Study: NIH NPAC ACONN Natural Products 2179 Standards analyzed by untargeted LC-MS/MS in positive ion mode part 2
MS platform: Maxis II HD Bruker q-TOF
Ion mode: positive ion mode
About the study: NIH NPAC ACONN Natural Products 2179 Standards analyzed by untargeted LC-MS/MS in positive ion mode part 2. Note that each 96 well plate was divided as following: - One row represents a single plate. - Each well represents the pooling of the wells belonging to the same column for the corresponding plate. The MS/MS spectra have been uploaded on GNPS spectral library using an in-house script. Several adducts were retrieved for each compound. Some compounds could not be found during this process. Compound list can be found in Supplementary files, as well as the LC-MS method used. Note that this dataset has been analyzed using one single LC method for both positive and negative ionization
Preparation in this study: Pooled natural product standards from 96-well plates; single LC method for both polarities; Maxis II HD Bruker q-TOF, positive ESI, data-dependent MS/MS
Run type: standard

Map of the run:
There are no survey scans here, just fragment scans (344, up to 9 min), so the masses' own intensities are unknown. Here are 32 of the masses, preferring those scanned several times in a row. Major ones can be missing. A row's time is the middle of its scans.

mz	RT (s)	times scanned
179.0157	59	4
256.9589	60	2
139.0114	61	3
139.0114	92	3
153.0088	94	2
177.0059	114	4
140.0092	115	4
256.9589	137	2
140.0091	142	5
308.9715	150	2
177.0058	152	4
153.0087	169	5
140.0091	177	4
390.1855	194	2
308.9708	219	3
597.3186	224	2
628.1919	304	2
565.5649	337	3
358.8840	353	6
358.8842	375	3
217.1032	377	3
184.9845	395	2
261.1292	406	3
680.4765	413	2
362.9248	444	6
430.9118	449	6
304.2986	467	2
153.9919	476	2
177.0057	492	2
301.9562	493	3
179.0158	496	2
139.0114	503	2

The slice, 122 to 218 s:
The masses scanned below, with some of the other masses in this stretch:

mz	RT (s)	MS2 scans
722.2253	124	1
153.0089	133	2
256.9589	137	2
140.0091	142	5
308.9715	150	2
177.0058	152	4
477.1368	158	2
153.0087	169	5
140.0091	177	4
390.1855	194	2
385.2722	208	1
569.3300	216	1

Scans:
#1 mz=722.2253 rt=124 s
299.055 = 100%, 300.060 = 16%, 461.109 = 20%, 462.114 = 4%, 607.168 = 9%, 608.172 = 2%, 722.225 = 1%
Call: Composition C33H40NO17+; not identified further. (p = 0.99) Likely class: Flavonoids.

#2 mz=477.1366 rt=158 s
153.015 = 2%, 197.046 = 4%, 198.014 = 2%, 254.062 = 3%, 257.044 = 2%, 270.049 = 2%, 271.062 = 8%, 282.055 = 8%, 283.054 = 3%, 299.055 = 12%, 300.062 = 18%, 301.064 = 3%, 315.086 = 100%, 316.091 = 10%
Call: Ion C23H25O11+, likely [M+H]+ of C23H24O11; structure open. (p = 0.95) Likely class: Flavonoids.

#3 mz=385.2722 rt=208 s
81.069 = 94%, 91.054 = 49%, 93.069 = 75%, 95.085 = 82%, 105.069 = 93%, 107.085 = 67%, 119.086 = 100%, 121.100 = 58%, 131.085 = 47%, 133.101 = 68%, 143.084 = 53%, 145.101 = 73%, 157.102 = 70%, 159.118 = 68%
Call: Composition C25H37O3+; not identified further. (p = 1.00)

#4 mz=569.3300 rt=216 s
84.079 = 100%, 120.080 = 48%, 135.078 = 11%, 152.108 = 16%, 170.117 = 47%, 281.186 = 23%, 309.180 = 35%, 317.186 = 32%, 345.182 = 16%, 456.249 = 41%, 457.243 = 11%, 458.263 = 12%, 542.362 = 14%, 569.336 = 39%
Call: Ion C31H45N4O6+, likely [M+H]+ of C31H44N4O6; structure open. (p = 0.95) Likely class: Carboxylic acids and derivatives.

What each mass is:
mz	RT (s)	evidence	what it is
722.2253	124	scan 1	C33H40NO17+
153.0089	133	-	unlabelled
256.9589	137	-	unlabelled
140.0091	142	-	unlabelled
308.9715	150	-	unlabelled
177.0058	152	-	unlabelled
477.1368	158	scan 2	probably C23H24O11 [M+H]+
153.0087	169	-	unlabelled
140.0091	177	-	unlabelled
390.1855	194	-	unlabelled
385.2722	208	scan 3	C25H37O3+
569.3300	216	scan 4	probably C31H44N4O6 [M+H]+